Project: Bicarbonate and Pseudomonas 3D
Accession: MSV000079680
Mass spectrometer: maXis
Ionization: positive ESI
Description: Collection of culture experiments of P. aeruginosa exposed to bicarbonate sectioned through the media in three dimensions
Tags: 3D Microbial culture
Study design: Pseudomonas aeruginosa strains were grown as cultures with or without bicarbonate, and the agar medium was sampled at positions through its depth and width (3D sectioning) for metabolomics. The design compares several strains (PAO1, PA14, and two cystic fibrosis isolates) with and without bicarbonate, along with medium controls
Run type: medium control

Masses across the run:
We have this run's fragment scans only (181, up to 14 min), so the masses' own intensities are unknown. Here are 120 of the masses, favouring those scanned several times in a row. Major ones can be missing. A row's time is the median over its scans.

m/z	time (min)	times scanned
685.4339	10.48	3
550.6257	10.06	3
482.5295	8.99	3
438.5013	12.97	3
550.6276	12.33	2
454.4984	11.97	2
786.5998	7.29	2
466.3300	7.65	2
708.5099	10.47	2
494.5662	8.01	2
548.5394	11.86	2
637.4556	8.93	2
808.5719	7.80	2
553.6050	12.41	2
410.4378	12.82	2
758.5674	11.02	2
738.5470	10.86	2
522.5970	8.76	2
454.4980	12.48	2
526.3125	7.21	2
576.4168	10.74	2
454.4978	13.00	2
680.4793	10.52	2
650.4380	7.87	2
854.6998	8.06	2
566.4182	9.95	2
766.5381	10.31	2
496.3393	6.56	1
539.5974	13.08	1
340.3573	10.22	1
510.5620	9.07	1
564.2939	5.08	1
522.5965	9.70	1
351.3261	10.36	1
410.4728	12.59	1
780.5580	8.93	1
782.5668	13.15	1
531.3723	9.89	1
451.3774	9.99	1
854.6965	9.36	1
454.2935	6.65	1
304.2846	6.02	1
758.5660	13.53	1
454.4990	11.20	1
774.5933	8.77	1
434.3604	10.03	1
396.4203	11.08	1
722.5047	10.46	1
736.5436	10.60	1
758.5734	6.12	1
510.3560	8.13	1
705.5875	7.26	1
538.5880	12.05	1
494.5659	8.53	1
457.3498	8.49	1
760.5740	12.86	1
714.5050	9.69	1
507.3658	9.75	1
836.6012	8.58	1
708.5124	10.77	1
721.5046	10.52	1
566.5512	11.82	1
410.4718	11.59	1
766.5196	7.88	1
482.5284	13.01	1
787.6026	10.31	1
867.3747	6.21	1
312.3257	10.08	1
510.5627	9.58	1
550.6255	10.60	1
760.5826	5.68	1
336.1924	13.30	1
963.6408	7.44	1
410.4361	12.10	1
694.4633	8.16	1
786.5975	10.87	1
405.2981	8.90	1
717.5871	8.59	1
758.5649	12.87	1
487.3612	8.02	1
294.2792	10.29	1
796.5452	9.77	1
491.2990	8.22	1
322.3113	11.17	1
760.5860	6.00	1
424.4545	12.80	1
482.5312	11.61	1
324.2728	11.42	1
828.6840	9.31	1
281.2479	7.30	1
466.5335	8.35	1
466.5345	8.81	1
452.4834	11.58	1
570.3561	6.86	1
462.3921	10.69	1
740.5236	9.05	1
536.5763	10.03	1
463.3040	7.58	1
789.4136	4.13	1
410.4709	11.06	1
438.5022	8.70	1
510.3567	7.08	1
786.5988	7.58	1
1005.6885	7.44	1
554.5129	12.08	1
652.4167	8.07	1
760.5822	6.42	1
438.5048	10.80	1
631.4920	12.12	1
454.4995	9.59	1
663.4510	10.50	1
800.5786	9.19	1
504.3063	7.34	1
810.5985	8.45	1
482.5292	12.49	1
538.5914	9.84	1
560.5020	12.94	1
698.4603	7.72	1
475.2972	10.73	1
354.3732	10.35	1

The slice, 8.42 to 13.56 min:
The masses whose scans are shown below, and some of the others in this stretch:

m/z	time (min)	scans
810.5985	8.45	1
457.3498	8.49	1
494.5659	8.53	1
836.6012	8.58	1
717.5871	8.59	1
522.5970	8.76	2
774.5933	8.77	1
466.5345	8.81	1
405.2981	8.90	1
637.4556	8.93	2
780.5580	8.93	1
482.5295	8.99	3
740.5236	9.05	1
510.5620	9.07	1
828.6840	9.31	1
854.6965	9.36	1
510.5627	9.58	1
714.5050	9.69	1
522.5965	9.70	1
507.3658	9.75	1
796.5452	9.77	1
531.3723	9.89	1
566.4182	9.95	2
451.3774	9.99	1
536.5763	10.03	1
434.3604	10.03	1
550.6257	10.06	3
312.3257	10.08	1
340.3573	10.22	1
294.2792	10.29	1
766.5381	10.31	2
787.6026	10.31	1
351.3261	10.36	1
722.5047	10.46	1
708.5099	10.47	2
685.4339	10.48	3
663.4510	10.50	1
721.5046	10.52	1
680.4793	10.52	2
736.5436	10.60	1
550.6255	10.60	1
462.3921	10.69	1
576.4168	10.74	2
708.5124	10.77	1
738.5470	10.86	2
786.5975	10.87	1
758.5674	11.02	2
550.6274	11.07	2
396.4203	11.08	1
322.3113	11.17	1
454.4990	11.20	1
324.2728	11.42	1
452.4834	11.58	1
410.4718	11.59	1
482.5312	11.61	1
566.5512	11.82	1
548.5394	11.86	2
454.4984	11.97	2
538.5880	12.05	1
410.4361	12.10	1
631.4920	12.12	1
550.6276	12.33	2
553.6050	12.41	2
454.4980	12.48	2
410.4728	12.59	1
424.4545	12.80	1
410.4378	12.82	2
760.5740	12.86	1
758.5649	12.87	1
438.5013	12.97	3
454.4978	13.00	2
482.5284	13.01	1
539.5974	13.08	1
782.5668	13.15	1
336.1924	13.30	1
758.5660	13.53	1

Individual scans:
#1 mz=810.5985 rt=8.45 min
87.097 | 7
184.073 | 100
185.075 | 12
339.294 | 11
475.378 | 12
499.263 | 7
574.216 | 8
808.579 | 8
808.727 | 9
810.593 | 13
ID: Fragments are those of a phosphatidylcholine. Mass fits PC 38:4, C46H84NO8P, as [M+H]+.
Fragment ions: 339.294: C24H37N+• | 475.378: C30H51O4+ | 810.593: precursor

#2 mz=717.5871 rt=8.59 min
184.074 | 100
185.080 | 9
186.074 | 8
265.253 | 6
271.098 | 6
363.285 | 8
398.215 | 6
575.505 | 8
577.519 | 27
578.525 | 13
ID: Lipid: SM 35:1;O2 (C40H81N2O6P, [M+H]+). Sum composition; the individual chains are not resolved.
Fragment ions: 265.253: C18H33O+ | 578.525: C33H73NO4P+

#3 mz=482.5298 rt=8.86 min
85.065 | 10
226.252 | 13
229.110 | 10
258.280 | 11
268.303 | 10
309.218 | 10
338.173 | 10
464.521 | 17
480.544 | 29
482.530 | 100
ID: Precursor loses H2O to 464.521. Formula: undetermined. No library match.

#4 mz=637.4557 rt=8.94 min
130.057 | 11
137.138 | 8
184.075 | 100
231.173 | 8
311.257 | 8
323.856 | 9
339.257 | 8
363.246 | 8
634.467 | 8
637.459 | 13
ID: Tentatively the lipid PC 24:1 (C32H62NO8P, [M+NH4]+).
Fragment ions: 231.173: C16H23O+ | 311.257: C19H35O3+ | 637.459: precursor

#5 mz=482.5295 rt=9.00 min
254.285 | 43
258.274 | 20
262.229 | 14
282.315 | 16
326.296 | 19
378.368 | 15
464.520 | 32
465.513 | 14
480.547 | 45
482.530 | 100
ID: Precursor loses H2O to 464.520. Formula: undetermined. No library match.

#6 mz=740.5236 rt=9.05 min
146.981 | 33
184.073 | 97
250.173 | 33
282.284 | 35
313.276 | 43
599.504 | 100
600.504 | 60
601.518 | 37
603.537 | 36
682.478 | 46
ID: Composition C41H75NO8P+; not identified further. Class: Glycerophospholipids.
Fragment ions: 313.276: C22H35N+• | 599.504: C39H67O4+ | 601.518: C39H69O4+ | 603.537: C39H71O4+ | 682.478: C38H69NO7P+

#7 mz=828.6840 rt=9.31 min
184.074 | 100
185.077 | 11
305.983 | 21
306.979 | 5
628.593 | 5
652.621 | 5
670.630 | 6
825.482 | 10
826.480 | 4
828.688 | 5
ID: Level 3: PC O-40:2 | C48H94NO7P | [M+H]+.
Fragment ions: 652.621: C41H82NO4+ | 828.688: precursor

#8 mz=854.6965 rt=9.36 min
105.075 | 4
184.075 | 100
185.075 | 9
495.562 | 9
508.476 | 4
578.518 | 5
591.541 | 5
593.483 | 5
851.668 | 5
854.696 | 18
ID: Lipid: PC O-42:3 (C50H96NO7P, [M+H]+). Sum composition; the individual chains are not resolved.

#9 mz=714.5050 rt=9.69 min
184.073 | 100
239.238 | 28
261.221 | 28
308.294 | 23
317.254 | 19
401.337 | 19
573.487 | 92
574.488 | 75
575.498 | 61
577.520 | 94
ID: Composition C39H73NO8P+; not identified further. Class: Glycerophospholipids.
Fragment ions: 239.238: C16H31O+ | 261.221: C18H29O+ | 308.294: C20H38NO+ | 573.487: C37H65O4+ | 577.520: C37H69O4+

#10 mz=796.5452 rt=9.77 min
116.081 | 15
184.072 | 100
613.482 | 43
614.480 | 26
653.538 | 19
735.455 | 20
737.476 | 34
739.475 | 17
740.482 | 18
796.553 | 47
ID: Tentative composition C42H80NNaO9P+. Another ion of the same compound would help confirm this.
Fragment ions: 737.476: C39H71NaO9P+ | 739.475: C38H71NNaO9P+• | 740.482: C38H72NNaO9P+ | 796.553: precursor

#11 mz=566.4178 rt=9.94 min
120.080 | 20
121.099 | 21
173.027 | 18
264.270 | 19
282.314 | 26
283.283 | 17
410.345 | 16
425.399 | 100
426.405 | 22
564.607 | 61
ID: [M+H]+ of LPE 24:0, C29H60NO7P (rule-based lipid annotation). The spectrum gives chain length, not branching or attachment site.
Fragment ions: 120.080: C8H10N+ | 264.270: C18H34N+ | 282.314: C19H40N+ | 425.399: C27H53O3+

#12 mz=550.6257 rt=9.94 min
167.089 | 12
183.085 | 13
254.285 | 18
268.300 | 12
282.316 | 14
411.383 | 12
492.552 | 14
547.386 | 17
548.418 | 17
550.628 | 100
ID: Tentative composition C38H80N+. A better scan would help confirm this.

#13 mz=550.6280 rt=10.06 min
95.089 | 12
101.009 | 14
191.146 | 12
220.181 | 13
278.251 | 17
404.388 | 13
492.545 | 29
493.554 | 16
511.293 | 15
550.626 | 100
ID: Tentative composition C38H80N+. Much of the strong signal is not assigned to this ion.

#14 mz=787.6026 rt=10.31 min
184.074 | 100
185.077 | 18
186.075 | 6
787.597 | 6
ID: Tentative composition C44H85NO8P+. Class: Glycerophospholipids. The selected precursor is its M+1 isotope peak.

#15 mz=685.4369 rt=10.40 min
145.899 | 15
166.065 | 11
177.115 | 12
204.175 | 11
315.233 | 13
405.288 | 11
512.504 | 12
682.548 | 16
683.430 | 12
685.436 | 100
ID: Composition C42H63NaO4P+; not identified further. Another ion of the same compound would help confirm this.

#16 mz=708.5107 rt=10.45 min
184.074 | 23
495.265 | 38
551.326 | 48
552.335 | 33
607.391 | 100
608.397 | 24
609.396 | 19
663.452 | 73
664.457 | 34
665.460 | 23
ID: Precursor loses C2H7N to 663.452. Formula: undetermined. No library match.

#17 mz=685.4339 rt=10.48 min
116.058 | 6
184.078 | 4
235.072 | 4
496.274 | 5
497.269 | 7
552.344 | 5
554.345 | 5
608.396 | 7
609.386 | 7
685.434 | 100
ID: Composition C42H63NaO4P+; not identified further. Another ion of the same compound would help confirm this.

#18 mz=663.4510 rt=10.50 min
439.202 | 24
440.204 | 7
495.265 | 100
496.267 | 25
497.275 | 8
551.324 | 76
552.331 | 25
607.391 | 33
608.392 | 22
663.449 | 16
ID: [M+H]+ of C42H63O4P; probably Tris(2,4-di-tert-butylphenyl)phosphate, CC(C)(C)c1ccc(OP(=O)(Oc2ccc(C(C)(C)C)cc2C(C)(C)C)Oc2ccc(C(C)(C)C)cc2C(C)(C)C)c(C(C)(C)C)c1 or a near isomer. Class: Organic phosphoric acids and derivatives.
Fragment ions: 439.202: C26H32O4P+ | 495.265: C30H40O4P+ | 551.324: C34H48O4P+ | 607.391: C38H56O4P+ | 663.449: precursor
Candidates for C42H63O4P [M+H]+, with the chance of each: Tris(2,4-di-tert-butylphenyl)phosphate, CC(C)(C)c1ccc(OP(=O)(Oc2ccc(C(C)(C)C)cc2C(C)(C)C)Oc2ccc(C(C)(C)C)cc2C(C)(C)C)c(C(C)(C)C)c1: 0.41 | something else: 0.59

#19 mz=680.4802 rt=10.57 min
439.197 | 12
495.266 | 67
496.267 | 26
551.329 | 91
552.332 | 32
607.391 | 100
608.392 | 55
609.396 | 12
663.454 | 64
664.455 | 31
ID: Appears at about the same time as scan 18, and together they fit one molecule, C42H63O4P, as [M+H]+ there and [M+NH4]+ here. [M+NH4]+ of C42H63O4P; probably Tris(2,4-di-tert-butylphenyl)phosphate, CC(C)(C)c1ccc(OP(=O)(Oc2ccc(C(C)(C)C)cc2C(C)(C)C)Oc2ccc(C(C)(C)C)cc2C(C)(C)C)c(C(C)(C)C)c1 or a near isomer. Class: Organic phosphoric acids and derivatives.
Fragment ions: 495.266: C30H40O4P+ | 551.329: C34H48O4P+ | 607.391: C38H56O4P+ | 663.454: C42H64O4P+
Candidates for C42H63O4P [M+NH4]+, with the chance of each: Tris(2,4-di-tert-butylphenyl)phosphate, CC(C)(C)c1ccc(OP(=O)(Oc2ccc(C(C)(C)C)cc2C(C)(C)C)Oc2ccc(C(C)(C)C)cc2C(C)(C)C)c(C(C)(C)C)c1: 0.41 | something else: 0.59

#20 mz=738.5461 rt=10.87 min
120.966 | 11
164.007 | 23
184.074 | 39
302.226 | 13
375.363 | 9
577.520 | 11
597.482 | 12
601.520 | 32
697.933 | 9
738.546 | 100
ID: Level 3: PC O-34:5 | C42H76NO7P | [M+H]+.
Fragment ions: 375.363: C26H47O+ | 577.520: C37H69O4+ | 601.520: C39H69O4+ | 738.546: precursor

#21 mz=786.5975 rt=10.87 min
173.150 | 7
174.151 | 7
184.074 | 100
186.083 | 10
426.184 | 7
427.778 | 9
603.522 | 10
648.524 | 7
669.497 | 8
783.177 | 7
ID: Level 3: PC 36:2 | C44H84NO8P | [M+H]+.
Fragment ions: 669.497: C42H70O4P+

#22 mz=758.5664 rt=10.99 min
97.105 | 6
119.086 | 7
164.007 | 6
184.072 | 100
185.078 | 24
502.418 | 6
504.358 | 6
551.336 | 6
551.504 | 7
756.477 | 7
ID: [M+H]+ of PC 34:2, C42H80NO8P.
Fragment ions: 119.086: C9H11+ | 551.504: C35H67O4+

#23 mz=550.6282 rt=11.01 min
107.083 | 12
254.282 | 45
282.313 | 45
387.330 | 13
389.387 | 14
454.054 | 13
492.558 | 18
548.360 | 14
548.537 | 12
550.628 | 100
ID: Tentative composition C38H80N+.

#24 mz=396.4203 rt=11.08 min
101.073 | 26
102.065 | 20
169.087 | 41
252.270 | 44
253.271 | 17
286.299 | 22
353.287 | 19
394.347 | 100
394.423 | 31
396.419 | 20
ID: Low-mass fragments fit 102.065 C3H8N3O+. Formula: undetermined. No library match.

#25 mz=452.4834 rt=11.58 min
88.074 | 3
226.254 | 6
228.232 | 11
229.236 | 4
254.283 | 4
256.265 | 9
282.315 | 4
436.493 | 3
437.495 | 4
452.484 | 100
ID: Tentative composition C30H62NO+.

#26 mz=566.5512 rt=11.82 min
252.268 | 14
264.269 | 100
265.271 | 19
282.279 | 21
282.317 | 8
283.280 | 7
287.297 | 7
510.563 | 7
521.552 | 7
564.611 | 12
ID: The fragments point to ceramide: Cer 18:1;O2/18:0, C36H71NO3, [M+H]+. Double-bond positions are not determined.
Fragment ions: 252.268: C17H34N+ | 264.269: C18H34N+ | 282.279: C18H36NO+ | 282.317: C19H40N+ | 510.563: C34H72NO+

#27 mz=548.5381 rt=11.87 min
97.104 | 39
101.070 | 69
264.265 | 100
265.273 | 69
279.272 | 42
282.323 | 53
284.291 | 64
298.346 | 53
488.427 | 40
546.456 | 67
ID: Tentative composition C36H70NO2+. A better scan would help confirm this. Much of the strong signal is not assigned to this ion.

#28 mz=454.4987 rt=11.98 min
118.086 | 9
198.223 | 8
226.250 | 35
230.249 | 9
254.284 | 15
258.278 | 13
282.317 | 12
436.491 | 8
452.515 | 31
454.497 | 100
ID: Tentative composition C30H64NO+. A better scan would help confirm this.

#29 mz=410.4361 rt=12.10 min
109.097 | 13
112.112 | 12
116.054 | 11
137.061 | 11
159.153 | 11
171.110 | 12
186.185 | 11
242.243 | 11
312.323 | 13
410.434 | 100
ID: Tentative composition C27H56NO+.

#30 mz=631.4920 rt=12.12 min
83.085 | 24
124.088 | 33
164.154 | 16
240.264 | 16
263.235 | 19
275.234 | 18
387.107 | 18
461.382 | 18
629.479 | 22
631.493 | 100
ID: Tentative composition C39H67O6+. This spectrum alone may not be enough to confirm it.

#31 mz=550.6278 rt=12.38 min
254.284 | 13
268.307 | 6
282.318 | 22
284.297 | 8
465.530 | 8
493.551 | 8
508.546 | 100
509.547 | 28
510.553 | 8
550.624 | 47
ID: Tentative composition C38H80N+. Much of the strong signal is not assigned to this ion.

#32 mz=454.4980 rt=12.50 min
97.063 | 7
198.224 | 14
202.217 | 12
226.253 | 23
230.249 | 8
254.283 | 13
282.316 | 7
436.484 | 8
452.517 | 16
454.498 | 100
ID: Tentative composition C30H64NO+.

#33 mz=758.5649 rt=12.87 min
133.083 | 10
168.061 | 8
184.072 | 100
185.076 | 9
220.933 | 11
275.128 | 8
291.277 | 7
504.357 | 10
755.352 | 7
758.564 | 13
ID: Tentative composition C42H81NO8P+.
Fragment ions: 275.128: C16H19O4+ | 758.564: precursor

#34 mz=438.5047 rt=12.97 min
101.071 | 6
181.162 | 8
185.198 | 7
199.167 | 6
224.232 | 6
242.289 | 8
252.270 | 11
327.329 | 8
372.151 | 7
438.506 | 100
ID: Tentative composition C30H64N+. A better scan would help confirm this.

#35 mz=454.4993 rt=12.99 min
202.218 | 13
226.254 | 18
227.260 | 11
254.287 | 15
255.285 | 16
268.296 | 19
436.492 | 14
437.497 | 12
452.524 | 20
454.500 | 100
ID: Tentative composition C30H64NO+. A better scan would help confirm this.

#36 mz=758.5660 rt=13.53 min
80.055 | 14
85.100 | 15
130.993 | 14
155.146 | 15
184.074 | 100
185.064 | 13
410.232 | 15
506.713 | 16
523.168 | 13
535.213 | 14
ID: Level 3: PC 34:2 | C42H80NO8P | [M+H]+.
Fragment ions: 85.100: C6H13+

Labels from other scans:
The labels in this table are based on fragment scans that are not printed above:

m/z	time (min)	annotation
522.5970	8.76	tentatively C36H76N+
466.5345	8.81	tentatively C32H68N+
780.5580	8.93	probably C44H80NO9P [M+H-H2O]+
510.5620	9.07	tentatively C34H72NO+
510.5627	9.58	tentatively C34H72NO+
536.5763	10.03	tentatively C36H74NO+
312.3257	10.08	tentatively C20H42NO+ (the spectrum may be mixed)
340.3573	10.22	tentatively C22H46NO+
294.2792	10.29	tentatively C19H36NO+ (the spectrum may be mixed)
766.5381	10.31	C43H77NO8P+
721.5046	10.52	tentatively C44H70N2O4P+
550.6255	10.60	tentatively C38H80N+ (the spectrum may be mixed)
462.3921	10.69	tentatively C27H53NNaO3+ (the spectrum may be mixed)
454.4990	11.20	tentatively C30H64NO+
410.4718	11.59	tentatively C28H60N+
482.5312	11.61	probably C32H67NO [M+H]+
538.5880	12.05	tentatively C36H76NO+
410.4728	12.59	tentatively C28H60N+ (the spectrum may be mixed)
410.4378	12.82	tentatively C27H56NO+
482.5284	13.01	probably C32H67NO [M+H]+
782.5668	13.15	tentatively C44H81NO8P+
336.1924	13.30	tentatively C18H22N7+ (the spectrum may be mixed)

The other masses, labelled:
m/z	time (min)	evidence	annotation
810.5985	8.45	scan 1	PC 38:4, C46H84NO8P [M+H]+
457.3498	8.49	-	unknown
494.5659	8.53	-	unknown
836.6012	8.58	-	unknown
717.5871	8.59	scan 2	SM 35:1;O2, C40H81N2O6P [M+H]+
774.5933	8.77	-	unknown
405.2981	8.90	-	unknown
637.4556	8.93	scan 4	tentatively PC 24:1, C32H62NO8P [M+NH4]+
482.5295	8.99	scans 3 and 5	unknown
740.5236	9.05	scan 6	C41H75NO8P+
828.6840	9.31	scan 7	PC O-40:2, C48H94NO7P [M+H]+
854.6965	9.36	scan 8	PC O-42:3, C50H96NO7P [M+H]+
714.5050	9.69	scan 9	C39H73NO8P+
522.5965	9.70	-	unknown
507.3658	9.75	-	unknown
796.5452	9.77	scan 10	tentatively C42H80NNaO9P+
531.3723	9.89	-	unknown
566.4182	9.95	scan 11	LPE 24:0, C29H60NO7P [M+H]+
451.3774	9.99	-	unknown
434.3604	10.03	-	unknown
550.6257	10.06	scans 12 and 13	tentatively C38H80N+
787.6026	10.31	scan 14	perhaps an isotope peak of C44H85NO8P+
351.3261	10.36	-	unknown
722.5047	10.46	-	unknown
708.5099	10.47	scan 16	unknown
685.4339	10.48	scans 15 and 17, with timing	probably [M+Na]+ of the molecule that gives 663.4510 (likely Tris(2,4-di-tert-butylphenyl)phosphate or an isomer), usually a lab contaminant
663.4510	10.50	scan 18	likely Tris(2,4-di-tert-butylphenyl)phosphate or an isomer, C42H63O4P [M+H]+, usually a lab contaminant
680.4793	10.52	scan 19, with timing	probably [M+NH4]+ of the molecule that gives 663.4510 (likely Tris(2,4-di-tert-butylphenyl)phosphate or an isomer), usually a lab contaminant
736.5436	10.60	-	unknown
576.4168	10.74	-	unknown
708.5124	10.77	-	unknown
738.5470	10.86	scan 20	PC O-34:5, C42H76NO7P [M+H]+
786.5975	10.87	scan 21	PC 36:2, C44H84NO8P [M+H]+
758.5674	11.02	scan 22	PC 34:2, C42H80NO8P [M+H]+
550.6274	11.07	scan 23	tentatively C38H80N+
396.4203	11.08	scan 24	unknown
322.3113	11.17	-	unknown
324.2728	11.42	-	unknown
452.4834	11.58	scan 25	tentatively C30H62NO+
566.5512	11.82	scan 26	Cer 18:1;O2/18:0, C36H71NO3 [M+H]+
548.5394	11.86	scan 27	tentatively C36H70NO2+ (the spectrum may be mixed)
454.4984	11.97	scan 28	tentatively C30H64NO+
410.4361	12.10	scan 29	tentatively C27H56NO+
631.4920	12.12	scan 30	tentatively C39H67O6+
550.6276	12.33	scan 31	tentatively C38H80N+ (the spectrum may be mixed)
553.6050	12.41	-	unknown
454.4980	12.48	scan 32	tentatively C30H64NO+
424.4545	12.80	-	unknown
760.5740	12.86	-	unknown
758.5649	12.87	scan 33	tentatively C42H81NO8P+
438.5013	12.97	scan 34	tentatively C30H64N+
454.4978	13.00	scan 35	tentatively C30H64NO+
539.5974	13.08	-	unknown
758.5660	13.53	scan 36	PC 34:2, C42H80NO8P [M+H]+

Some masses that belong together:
- At 10.50 min, 3 masses probably come from one molecule, likely Tris(2,4-di-tert-butylphenyl)phosphate or an isomer (C42H63O4P), usually a lab contaminant: 663.4510 [M+H]+, 685.4339 [M+Na]+ and 680.4793 [M+NH4]+.